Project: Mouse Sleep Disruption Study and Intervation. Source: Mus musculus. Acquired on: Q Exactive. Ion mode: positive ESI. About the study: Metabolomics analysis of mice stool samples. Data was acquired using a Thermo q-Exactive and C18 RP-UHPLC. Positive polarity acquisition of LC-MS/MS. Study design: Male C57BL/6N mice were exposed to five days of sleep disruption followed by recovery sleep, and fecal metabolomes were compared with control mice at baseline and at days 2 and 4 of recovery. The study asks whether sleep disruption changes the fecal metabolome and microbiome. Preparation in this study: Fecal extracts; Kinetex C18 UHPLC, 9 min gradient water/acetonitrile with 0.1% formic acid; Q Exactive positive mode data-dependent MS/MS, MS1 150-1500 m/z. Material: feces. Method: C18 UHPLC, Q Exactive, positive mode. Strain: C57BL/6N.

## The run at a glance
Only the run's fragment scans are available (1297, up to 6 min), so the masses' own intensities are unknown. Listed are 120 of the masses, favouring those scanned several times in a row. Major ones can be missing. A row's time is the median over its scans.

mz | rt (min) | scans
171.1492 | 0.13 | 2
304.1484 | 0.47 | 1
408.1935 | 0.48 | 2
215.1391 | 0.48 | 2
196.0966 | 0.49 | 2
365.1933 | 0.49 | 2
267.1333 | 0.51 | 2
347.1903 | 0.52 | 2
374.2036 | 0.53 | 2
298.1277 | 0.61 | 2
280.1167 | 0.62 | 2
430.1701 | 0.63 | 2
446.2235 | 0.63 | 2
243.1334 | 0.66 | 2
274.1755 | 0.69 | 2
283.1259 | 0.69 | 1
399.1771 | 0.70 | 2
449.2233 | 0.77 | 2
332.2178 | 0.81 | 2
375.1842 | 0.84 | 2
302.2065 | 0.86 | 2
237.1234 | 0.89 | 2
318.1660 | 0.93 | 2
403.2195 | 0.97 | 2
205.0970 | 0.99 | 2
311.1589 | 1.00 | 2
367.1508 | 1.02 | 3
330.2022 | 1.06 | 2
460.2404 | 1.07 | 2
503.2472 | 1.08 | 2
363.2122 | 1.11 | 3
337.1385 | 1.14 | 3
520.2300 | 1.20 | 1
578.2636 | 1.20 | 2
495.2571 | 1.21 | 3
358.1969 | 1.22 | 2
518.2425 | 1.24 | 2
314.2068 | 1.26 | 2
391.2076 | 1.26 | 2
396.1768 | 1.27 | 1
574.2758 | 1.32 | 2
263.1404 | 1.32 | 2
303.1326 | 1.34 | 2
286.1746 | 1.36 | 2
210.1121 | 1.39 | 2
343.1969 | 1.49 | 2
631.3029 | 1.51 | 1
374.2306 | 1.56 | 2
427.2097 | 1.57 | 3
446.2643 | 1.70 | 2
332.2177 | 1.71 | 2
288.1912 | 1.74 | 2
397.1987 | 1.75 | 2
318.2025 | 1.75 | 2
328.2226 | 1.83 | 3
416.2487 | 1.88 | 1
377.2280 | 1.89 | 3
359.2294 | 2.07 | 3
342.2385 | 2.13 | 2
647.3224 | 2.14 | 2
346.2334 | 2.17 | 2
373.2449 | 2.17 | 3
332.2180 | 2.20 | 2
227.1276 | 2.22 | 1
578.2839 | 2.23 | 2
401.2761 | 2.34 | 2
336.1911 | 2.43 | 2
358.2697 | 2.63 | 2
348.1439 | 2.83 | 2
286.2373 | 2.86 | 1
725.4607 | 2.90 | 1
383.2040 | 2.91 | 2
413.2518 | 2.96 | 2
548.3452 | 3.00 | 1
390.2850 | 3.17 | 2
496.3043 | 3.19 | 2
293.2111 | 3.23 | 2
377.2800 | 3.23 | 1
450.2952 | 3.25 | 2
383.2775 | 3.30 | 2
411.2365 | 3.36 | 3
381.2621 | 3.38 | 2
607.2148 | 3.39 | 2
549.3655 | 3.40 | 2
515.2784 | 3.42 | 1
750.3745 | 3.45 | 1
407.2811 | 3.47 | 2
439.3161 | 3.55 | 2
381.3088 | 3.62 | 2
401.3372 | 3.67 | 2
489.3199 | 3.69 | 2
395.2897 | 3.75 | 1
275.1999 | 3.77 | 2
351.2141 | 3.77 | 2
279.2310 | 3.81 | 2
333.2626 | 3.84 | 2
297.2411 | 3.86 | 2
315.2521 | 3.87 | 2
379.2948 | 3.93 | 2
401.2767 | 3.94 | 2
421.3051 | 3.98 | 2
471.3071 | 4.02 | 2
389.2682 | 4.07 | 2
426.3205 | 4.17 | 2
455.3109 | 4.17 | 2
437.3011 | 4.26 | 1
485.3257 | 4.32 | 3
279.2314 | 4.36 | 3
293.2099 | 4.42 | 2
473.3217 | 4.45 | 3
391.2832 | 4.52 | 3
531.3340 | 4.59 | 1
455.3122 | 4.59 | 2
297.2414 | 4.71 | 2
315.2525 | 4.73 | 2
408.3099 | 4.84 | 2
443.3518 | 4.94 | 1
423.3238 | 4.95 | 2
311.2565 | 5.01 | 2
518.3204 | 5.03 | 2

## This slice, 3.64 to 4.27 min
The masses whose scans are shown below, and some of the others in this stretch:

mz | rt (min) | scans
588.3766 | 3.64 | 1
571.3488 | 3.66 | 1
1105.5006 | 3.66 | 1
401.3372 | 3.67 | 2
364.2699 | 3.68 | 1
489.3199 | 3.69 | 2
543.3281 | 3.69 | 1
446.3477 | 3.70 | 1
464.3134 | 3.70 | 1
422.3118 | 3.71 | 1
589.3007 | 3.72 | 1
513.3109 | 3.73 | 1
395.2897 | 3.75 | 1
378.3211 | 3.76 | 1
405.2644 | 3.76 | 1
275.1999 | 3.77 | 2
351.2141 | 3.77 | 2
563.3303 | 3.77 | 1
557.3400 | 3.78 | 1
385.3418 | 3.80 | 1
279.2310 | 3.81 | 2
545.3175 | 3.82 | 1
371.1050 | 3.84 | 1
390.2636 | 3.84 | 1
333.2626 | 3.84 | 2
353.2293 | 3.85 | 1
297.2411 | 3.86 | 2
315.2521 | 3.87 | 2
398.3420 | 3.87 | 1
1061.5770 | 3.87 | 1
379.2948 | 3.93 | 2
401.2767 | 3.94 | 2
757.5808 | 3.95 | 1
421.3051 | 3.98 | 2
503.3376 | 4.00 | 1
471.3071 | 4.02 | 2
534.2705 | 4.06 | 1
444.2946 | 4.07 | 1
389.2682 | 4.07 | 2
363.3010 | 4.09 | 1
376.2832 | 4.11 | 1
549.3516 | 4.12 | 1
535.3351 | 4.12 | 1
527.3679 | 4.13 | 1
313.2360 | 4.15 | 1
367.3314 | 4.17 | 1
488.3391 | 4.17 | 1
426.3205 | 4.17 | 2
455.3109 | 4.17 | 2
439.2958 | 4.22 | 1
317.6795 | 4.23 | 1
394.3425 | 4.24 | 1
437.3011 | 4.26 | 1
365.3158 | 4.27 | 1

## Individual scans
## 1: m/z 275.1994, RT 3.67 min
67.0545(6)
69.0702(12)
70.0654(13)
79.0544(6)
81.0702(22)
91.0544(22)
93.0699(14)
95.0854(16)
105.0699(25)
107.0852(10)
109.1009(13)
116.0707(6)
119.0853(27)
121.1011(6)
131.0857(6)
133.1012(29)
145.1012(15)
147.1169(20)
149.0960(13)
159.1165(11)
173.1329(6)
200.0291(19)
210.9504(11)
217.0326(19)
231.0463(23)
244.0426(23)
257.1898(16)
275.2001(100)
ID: Neutral losses: H2O to 257.1898. By mass alone: 173.1329 C13H17+, 159.1165 C12H15+, 147.1169 C11H15+, 145.1012 C11H13+, 133.1012 C10H13+, 131.0857 C10H11+, 121.1011 C9H13+, 119.0853 C9H11+, 109.1009 C8H13+, 107.0852 C8H11+, 105.0699 C8H9+, 95.0854 C7H11+, 93.0699 C7H9+, 91.0544 C7H7+, 81.0702 C6H9+, 79.0544 C6H7+, 70.0654 C4H8N+, 69.0702 C5H9+, 67.0545 C5H7+. Possible markers: 91.0544 (benzyl or tropylium), 70.0654 (proline immonium).

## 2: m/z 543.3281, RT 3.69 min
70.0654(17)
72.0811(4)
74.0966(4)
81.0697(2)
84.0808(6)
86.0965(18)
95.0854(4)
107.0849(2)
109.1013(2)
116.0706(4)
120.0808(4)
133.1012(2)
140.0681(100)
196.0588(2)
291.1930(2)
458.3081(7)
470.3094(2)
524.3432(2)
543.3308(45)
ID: By mass alone: 86.0965 C5H12N+, 84.0808 C5H10N+, 70.0654 C4H8N+. Possible markers: 86.0965 (leucine or isoleucine immonium), 70.0654 (proline immonium).

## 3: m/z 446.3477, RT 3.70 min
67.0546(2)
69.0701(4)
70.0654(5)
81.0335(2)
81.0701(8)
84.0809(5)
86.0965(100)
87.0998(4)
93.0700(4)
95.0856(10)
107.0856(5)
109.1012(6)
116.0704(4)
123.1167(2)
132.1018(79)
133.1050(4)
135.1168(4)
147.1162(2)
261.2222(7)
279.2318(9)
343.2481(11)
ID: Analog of Ile/Leu-gMCA (CCC(C)C(NC(=O)CCC(C)C1CCC2C3C(O)C(O)C4CC(O)CCC4(C)C3CCC12C)C(=O)O); mass difference -76.0313, -C6H4. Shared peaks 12, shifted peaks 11. Likely C24H47NO6, observed as [M+H]+. The link is tentative.
Peak assignments: 69.0701 C5H9+; 81.0701 C6H9+; 86.0965 C5H12N+; 93.0700 C7H9+; 95.0856 C7H11+; 107.0856 C8H11+; 109.1012 C8H13+; 123.1167 C9H15+; 132.1018 C6H14NO2+; 135.1168 C10H15+; 147.1162 C11H15+

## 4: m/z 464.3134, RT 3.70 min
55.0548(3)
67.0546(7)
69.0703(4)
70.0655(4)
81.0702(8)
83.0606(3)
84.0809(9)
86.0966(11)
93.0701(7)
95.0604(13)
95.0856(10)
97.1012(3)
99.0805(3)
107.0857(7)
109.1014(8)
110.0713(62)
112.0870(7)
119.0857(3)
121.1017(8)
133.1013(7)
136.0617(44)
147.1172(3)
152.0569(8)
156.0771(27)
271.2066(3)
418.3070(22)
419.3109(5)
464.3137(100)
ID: The ion is C25H42N3O5+. Class: Carboxylic acids and derivatives. This scan alone may not settle the call.
Peak assignments: 55.0548 C4H7+; 67.0546 C5H7+; 69.0703 C5H9+; 70.0655 C4H8N+; 81.0702 C6H9+; 83.0606 C4H7N2+; 84.0809 C5H10N+; 86.0966 C5H12N+; 93.0701 C7H9+; 95.0604 C5H7N2+; 95.0856 C7H11+; 97.1012 C7H13+; 99.0805 C6H11O+; 107.0857 C8H11+; 109.1014 C8H13+; 110.0713 C5H8N3+; 112.0870 C5H10N3+; 119.0857 C9H11+; 121.1017 C9H13+; 133.1013 C10H13+; 147.1172 C11H15+; 152.0569 C7H8N2O2+•; 156.0771 C6H10N3O2+; 271.2066 C19H27O+; 418.3070 C24H40N3O3+ loss of CH2O2; 464.3137 C25H42N3O5+ (precursor)

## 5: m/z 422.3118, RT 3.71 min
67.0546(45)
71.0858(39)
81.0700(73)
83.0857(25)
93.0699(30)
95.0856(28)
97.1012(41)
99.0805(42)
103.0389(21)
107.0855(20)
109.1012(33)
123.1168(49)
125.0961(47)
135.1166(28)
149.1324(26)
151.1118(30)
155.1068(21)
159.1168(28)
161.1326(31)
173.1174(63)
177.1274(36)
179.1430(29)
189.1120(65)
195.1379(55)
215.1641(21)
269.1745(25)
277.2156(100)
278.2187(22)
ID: Likely the lipid MG 18:1;O3 (C21H40O7, [M+NH4]+).
Peak assignments: 67.0546 C5H7+; 71.0858 C5H11+; 81.0700 C6H9+; 83.0857 C6H11+; 93.0699 C7H9+; 95.0856 C7H11+; 97.1012 C7H13+; 99.0805 C6H11O+; 103.0389 C4H7O3+; 107.0855 C8H11+; 109.1012 C8H13+; 123.1168 C9H15+; 125.0961 C8H13O+; 135.1166 C10H15+; 149.1324 C11H17+; 151.1118 C10H15O+; 155.1068 C9H15O2+; 159.1168 C12H15+; 161.1326 C12H17+; 173.1174 C9H17O3+; 177.1274 C12H17O+; 179.1430 C12H19O+; 189.1120 C9H17O4+; 195.1379 C12H19O2+; 215.1641 C12H23O3+; 277.2156 C18H29O2+

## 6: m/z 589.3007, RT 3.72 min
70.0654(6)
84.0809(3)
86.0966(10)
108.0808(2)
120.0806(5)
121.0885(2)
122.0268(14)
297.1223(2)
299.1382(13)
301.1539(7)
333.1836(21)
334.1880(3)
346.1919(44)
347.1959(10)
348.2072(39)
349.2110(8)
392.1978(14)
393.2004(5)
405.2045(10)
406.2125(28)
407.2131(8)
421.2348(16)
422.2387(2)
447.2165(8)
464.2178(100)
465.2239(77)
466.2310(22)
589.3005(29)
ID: Likely formula C33H40N4O6 ([M+H]+, ion C33H41N4O6+).
Peak assignments: 70.0654 C4H8N+; 86.0966 C5H12N+; 299.1382 C17H19N2O3+; 301.1539 C17H21N2O3+; 333.1836 C23H25O2+; 346.1919 C22H24N3O+; 348.2072 C22H26N3O+; 392.1978 C23H26N3O3+; 405.2045 C26H29O4+; 406.2125 C24H28N3O3+; 447.2165 C28H31O5+; 464.2178 C26H30N3O5+; 465.2239 C28H33O6+; 466.2310 C26H32N3O5+; 589.3005 C33H41N4O6+ (precursor)
Chance of each structure for C33H40N4O6 [M+H]+: 0.10 CC=C1C(=CC2=NC(=Cc3[nH]c(CC4NC(=O)C(CC)=C4C)c(C)c3CCC(=O)O)C(CCC(=O)O)=C2C)NC(=O)C1C (in silico); 0.90 something else

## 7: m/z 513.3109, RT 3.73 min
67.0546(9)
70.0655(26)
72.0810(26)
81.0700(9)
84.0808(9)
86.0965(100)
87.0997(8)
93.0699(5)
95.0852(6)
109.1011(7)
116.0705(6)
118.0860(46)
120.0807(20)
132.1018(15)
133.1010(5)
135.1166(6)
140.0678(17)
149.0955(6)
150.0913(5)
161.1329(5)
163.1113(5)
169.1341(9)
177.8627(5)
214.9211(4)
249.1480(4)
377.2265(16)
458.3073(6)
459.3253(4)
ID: By mass alone: 169.1341 C9H17N2O+, 135.1166 C10H15+, 133.1010 C10H13+, 118.0860 C5H12NO2+, 116.0705 C5H10NO2+, 109.1011 C8H13+, 95.0852 C7H11+, 86.0965 C5H12N+, 84.0808 C5H10N+, 81.0700 C6H9+, 72.0810 C4H10N+, 70.0655 C4H8N+, 67.0546 C5H7+. Possible markers: 86.0965 (leucine or isoleucine immonium), 70.0655 (proline immonium). Ranked ion formulas (unconfirmed): C33H41N2O3+ 0.10.

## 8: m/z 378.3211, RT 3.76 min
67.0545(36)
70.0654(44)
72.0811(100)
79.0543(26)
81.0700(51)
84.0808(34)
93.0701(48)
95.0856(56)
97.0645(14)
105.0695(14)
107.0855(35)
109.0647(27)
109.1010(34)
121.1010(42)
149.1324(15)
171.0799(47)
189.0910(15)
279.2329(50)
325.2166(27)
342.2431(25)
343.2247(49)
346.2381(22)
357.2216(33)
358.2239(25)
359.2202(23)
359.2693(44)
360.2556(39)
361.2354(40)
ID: Tentative composition C20H44NO5+. This scan alone may not settle the call.
Peak assignments: 67.0545 C5H7+; 79.0543 C6H7+; 81.0700 C6H9+; 93.0701 C7H9+; 95.0856 C7H11+; 97.0645 C6H9O+; 105.0695 C8H9+; 107.0855 C8H11+; 109.0647 C7H9O+; 109.1010 C8H13+; 121.1010 C9H13+; 149.1324 C11H17+; 279.2329 C18H31O2+

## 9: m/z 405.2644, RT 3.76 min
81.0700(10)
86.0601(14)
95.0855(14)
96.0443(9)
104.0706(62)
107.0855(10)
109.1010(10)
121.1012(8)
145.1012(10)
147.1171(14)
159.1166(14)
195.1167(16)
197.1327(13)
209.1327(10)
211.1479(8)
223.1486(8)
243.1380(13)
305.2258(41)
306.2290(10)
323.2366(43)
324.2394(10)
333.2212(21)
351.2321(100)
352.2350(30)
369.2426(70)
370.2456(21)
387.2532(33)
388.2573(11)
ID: Likely formula C24H36O5 ([M+H]+, ion C24H37O5+). Class: Steroids and steroid derivatives.
Peak assignments: 81.0700 C6H9+; 95.0855 C7H11+; 107.0855 C8H11+; 109.1010 C8H13+; 121.1012 C9H13+; 145.1012 C11H13+; 147.1171 C11H15+; 159.1166 C12H15+; 195.1167 C15H15+; 197.1327 C15H17+; 209.1327 C16H17+; 211.1479 C16H19+; 243.1380 C16H19O2+; 305.2258 C23H29+; 323.2366 C23H31O+; 333.2212 C24H29O+; 351.2321 C24H31O2+ loss of 3 H2O; 369.2426 C24H33O3+ loss of 2 H2O; 387.2532 C24H35O4+ loss of H2O
Chance of each structure for C24H36O5 [M+H]+: 0.18 3alpha,11-Dihydroxy-12-oxo-5beta-chol-9(11)-en-24-oic Acid, CC(CCC(=O)O)C1CCC2C3CCC4CC(O)CCC4(C)C3=C(O)C(=O)C12C; 0.12 7beta-hydroxy-3,12-dioxo-5beta-cholan-24-oate, CC(CCC(=O)O)C1CCC2C3C(O)CC4CC(=O)CCC4(C)C3CC(=O)C12C; 0.70 something else

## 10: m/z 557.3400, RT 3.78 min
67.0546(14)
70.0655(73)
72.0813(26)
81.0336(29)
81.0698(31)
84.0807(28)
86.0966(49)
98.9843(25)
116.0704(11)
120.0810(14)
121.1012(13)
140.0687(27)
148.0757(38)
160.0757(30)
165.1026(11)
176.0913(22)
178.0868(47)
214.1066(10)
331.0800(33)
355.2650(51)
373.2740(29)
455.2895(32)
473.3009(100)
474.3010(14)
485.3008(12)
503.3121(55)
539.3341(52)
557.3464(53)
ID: By mass alone: 121.1012 C9H13+, 116.0704 C5H10NO2+, 86.0966 C5H12N+, 84.0807 C5H10N+, 81.0698 C6H9+, 81.0336 C5H5O+, 72.0813 C4H10N+, 70.0655 C4H8N+, 67.0546 C5H7+. Possible markers: 86.0966 (leucine or isoleucine immonium), 84.0807 (lysine or pipecolate immonium), 70.0655 (proline immonium).

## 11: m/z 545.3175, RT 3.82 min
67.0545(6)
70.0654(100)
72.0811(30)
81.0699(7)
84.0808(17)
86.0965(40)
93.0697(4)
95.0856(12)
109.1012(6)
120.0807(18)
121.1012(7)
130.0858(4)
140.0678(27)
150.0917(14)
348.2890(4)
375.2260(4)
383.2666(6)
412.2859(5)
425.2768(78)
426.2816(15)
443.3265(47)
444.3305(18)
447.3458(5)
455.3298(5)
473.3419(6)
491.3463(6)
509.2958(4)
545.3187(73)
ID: Tentative composition C28H46N2NaO7+. Another ion of the same compound would help confirm this.
Peak assignments: 67.0545 C5H7+; 70.0654 C4H8N+; 72.0811 C4H10N+; 81.0699 C6H9+; 84.0808 C5H10N+; 86.0965 C5H12N+; 95.0856 C7H11+; 109.1012 C8H13+; 121.1012 C9H13+; 140.0678 C5H11NNaO2+; 150.0917 C9H12NO+; 383.2666 C22H36N2NaO2+; 412.2859 C26H38NO3+; 545.3187 C28H46N2NaO7+ (precursor)

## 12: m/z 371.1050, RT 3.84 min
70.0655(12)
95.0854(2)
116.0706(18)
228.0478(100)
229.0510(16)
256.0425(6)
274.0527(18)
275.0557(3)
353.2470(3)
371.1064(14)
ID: Tentative composition C19H19N2O4S+. Class: Carboxylic acids and derivatives.
Peak assignments: 70.0655 C4H8N+; 116.0706 C5H10NO2+; 228.0478 C13H10NOS+; 256.0425 C14H10NO2S+; 274.0527 C14H12NO3S+ loss of C5H7NO; 371.1064 C19H19N2O4S+ (precursor)

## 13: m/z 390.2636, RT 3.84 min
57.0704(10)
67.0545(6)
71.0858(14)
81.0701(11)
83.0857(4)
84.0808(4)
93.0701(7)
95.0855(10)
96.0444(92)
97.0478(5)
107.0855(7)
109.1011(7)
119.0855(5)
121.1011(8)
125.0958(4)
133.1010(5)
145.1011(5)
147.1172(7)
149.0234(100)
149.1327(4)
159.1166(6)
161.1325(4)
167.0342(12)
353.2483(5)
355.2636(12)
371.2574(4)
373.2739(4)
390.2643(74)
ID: Tentative composition C23H36NO4+.
Peak assignments: 57.0704 C4H9+; 67.0545 C5H7+; 71.0858 C5H11+; 81.0701 C6H9+; 83.0857 C6H11+; 84.0808 C5H10N+; 93.0701 C7H9+; 95.0855 C7H11+; 96.0444 C5H6NO+; 107.0855 C8H11+; 109.1011 C8H13+; 119.0855 C9H11+; 121.1011 C9H13+; 133.1010 C10H13+; 145.1011 C11H13+; 147.1172 C11H15+; 149.0234 C8H5O3+; 149.1327 C11H17+; 159.1166 C12H15+; 167.0342 C8H7O4+; 390.2643 C23H36NO4+ (precursor)

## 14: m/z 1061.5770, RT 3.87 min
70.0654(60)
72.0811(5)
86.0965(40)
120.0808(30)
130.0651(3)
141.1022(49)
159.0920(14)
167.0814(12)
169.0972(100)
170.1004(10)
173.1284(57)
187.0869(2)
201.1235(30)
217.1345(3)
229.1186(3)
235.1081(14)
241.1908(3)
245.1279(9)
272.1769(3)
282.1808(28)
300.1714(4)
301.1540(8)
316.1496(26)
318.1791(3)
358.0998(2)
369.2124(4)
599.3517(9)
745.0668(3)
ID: By mass alone: 86.0965 C5H12N+, 70.0654 C4H8N+. Possible markers: 86.0965 (leucine or isoleucine immonium), 70.0654 (proline immonium).

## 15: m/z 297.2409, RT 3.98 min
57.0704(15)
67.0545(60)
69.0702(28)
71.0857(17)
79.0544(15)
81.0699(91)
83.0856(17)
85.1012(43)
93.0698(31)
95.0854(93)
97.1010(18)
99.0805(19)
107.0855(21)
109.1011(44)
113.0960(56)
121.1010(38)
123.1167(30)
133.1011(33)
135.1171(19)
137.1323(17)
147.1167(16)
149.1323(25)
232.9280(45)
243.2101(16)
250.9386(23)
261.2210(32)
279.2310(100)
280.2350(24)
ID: Lipid FA 18:1;O2 (C18H34O4, [M+H-H2O]+), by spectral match.
Peak assignments: 57.0704 C4H9+; 67.0545 C5H7+; 69.0702 C5H9+; 71.0857 C5H11+; 79.0544 C6H7+; 81.0699 C6H9+; 83.0856 C6H11+; 85.1012 C6H13+; 93.0698 C7H9+; 95.0854 C7H11+; 97.1010 C7H13+; 99.0805 C6H11O+; 107.0855 C8H11+; 109.1011 C8H13+; 113.0960 C7H13O+; 121.1010 C9H13+; 123.1167 C9H15+; 133.1011 C10H13+; 135.1171 C10H15+; 137.1323 C10H17+; 147.1167 C11H15+; 149.1323 C11H17+; 243.2101 C18H27+ loss of 3 H2O; 261.2210 C18H29O+ loss of 2 H2O; 279.2310 C18H31O2+ loss of H2O

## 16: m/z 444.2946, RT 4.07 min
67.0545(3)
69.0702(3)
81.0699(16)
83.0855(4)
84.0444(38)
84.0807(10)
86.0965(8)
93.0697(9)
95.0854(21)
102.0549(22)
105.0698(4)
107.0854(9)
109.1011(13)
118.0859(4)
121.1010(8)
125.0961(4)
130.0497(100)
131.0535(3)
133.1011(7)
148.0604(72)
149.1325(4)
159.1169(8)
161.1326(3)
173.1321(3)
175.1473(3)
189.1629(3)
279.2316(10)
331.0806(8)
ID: Tentatively 2-(17-carboxyheptadecanoylamino)pentanedioic acid, O=C(O)CCCCCCCCCCCCCCCCC(=O)NC(CCC(=O)O)C(=O)O or a related isomer (C23H41NO7, [M+H]+).
Peak assignments: 81.0699 C6H9+; 84.0444 C4H6NO+; 84.0807 C5H10N+; 86.0965 C5H12N+; 93.0697 C7H9+; 95.0854 C7H11+; 102.0549 C4H8NO2+; 107.0854 C8H11+; 109.1011 C8H13+; 121.1010 C9H13+; 130.0497 C5H8NO3+; 133.1011 C10H13+; 148.0604 C5H10NO4+; 159.1169 C12H15+; 279.2316 C18H31O2+
Chance of each structure for C23H41NO7 [M+H]+: 0.17 2-(17-carboxyheptadecanoylamino)pentanedioic acid, O=C(O)CCCCCCCCCCCCCCCCC(=O)NC(CCC(=O)O)C(=O)O; 0.05 O=C(O)CCC(NC(=O)CCCCCCCC1OC1CCCCCCCCO)C(=O)O (in silico); 0.04 CCCCCCC(O)CC1OC1CCCCCCCC(=O)NC(CCC(=O)O)C(=O)O (in silico); 0.74 something else

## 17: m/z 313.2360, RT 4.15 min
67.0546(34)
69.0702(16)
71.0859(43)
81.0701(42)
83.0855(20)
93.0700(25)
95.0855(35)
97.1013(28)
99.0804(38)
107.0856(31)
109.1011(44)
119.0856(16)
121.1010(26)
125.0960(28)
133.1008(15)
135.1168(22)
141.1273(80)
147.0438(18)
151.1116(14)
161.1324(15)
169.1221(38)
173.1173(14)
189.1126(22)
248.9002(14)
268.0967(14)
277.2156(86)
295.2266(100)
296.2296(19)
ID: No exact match. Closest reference: 8-hydroxy-8-(3-octyloxiran-2-yl)octanoic acid, CCCCCCCCC1OC1C(O)CCCCCCC(=O)O ([M+H-H2O]+ 297.2424), shifted by +15.9949 (+O). (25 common, 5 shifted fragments) That gives C18H33O4+. The formula is firmer than the structure.
Peak assignments: 67.0546 C5H7+; 69.0702 C5H9+; 71.0859 C5H11+; 81.0701 C6H9+; 83.0855 C6H11+; 93.0700 C7H9+; 95.0855 C7H11+; 97.1013 C7H13+; 99.0804 C6H11O+; 107.0856 C8H11+; 109.1011 C8H13+; 119.0856 C9H11+; 121.1010 C9H13+; 125.0960 C8H13O+; 135.1168 C10H15+; 141.1273 C9H17O+; 151.1116 C10H15O+; 161.1324 C12H17+; 277.2156 C18H29O2+ loss of 2 H2O; 295.2266 C18H31O3+ loss of H2O

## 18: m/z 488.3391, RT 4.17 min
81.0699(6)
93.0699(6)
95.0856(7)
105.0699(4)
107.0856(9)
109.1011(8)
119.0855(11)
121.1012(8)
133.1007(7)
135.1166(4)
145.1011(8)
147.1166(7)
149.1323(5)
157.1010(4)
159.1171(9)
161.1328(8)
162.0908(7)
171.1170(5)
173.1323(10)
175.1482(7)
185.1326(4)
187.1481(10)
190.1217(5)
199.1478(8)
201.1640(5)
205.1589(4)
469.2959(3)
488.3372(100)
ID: Ion C29H46NO5+; neutral C29H45NO5, RDBE 8; structure open.
Peak assignments: 81.0699 C6H9+; 93.0699 C7H9+; 95.0856 C7H11+; 105.0699 C8H9+; 107.0856 C8H11+; 109.1011 C8H13+; 119.0855 C9H11+; 121.1012 C9H13+; 133.1007 C10H13+; 135.1166 C10H15+; 145.1011 C11H13+; 147.1166 C11H15+; 149.1323 C11H17+; 157.1010 C12H13+; 159.1171 C12H15+; 161.1328 C12H17+; 162.0908 C10H12NO+; 171.1170 C13H15+; 173.1323 C13H17+; 175.1482 C13H19+; 185.1326 C14H17+; 187.1481 C14H19+; 190.1217 C12H16NO+; 199.1478 C15H19+; 201.1640 C15H21+; 205.1589 C14H21O+; 488.3372 C29H46NO5+ (precursor)

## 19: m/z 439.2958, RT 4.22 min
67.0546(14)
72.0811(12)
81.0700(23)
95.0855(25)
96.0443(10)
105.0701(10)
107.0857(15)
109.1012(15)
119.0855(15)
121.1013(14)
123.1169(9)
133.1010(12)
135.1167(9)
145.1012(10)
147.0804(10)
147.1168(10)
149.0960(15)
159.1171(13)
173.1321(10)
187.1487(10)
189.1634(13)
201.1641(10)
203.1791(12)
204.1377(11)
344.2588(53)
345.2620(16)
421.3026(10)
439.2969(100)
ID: By mass alone: 173.1321 C13H17+, 159.1171 C12H15+, 147.1168 C11H15+, 145.1012 C11H13+, 135.1167 C10H15+, 133.1010 C10H13+, 123.1169 C9H15+, 121.1013 C9H13+, 119.0855 C9H11+, 109.1012 C8H13+, 107.0857 C8H11+, 105.0701 C8H9+, 95.0855 C7H11+, 81.0700 C6H9+, 72.0811 C4H10N+, 67.0546 C5H7+. Ranked ion formulas (unconfirmed): C27H39N2O3+ 0.29.

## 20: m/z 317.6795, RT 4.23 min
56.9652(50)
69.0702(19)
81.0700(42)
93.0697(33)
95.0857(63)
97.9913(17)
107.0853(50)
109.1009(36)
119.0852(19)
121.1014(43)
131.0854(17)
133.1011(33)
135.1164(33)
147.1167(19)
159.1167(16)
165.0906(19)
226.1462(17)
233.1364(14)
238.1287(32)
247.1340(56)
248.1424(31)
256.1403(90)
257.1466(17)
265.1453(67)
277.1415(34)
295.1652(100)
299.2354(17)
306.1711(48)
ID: By mass alone: 109.1009 C8H13+, 107.0853 C8H11+, 95.0857 C7H11+, 93.0697 C7H9+, 81.0700 C6H9+, 69.0702 C5H9+.

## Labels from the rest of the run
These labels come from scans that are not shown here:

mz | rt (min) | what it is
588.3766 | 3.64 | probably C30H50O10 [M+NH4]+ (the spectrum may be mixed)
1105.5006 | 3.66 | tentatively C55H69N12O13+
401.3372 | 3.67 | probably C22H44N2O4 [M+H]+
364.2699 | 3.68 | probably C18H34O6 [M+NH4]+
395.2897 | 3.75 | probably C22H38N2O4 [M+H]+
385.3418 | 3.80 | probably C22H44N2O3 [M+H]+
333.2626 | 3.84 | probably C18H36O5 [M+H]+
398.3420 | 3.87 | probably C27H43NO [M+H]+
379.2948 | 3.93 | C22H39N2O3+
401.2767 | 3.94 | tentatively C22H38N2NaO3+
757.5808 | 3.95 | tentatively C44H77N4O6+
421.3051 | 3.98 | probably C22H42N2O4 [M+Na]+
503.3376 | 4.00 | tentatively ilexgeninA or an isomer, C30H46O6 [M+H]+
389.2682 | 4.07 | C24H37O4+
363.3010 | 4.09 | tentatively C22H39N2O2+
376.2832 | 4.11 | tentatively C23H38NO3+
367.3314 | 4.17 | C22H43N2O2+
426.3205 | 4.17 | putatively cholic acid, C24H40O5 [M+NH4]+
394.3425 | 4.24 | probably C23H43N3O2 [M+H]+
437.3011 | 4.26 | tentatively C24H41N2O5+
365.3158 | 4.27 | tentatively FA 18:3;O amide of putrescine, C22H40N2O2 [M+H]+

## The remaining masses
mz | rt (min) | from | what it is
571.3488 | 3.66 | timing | probably [M+H]+ of the molecule that gives 588.3766 (C30H50O10)
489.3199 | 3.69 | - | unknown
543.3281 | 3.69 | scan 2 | unknown
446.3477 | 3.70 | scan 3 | probably C24H47NO6 [M+H]+
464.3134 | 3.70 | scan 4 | probably C25H42N3O5+
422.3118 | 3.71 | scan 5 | likely MG 18:1;O3, C21H40O7 [M+NH4]+
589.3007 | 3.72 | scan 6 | probably C33H40N4O6 [M+H]+
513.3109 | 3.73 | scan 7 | unknown
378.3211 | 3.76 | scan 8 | tentatively C20H44NO5+
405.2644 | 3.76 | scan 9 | probably C24H36O5 [M+H]+
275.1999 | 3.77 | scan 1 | unknown
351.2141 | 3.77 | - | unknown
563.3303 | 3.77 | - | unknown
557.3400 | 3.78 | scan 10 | unknown
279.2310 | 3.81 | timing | probably [M+H-2H2O]+ of the molecule that gives 297.2411 (putatively FA 18:1;O2)
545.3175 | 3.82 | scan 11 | tentatively C28H46N2NaO7+
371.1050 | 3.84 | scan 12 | tentatively C19H19N2O4S+
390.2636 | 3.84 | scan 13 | tentatively C23H36NO4+
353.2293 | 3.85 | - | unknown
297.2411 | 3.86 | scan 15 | putatively FA 18:1;O2, C18H34O4 [M+H-H2O]+
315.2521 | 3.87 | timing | probably [M+H]+ of the molecule that gives 297.2411 (putatively FA 18:1;O2)
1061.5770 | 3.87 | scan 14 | unknown
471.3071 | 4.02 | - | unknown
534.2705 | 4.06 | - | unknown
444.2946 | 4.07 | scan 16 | tentatively 2-(17-carboxyheptadecanoylamino)pentanedioic acid or an isomer, C23H41NO7 [M+H]+
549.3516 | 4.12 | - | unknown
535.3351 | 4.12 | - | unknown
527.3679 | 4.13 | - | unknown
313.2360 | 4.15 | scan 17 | C18H33O4+
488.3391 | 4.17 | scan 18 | C29H46NO5+
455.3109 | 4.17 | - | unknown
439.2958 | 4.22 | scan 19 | unknown
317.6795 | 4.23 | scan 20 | unknown

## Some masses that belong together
- At 3.64 min, 2 masses probably come from one molecule, C30H50O10: 588.3766 [M+NH4]+ and 571.3488 [M+H]+.
- At 3.86 min, 3 masses probably come from one molecule, putatively FA 18:1;O2 (C18H34O4): 297.2411 [M+H-H2O]+, 315.2521 [M+H]+ and 279.2310 [M+H-2H2O]+.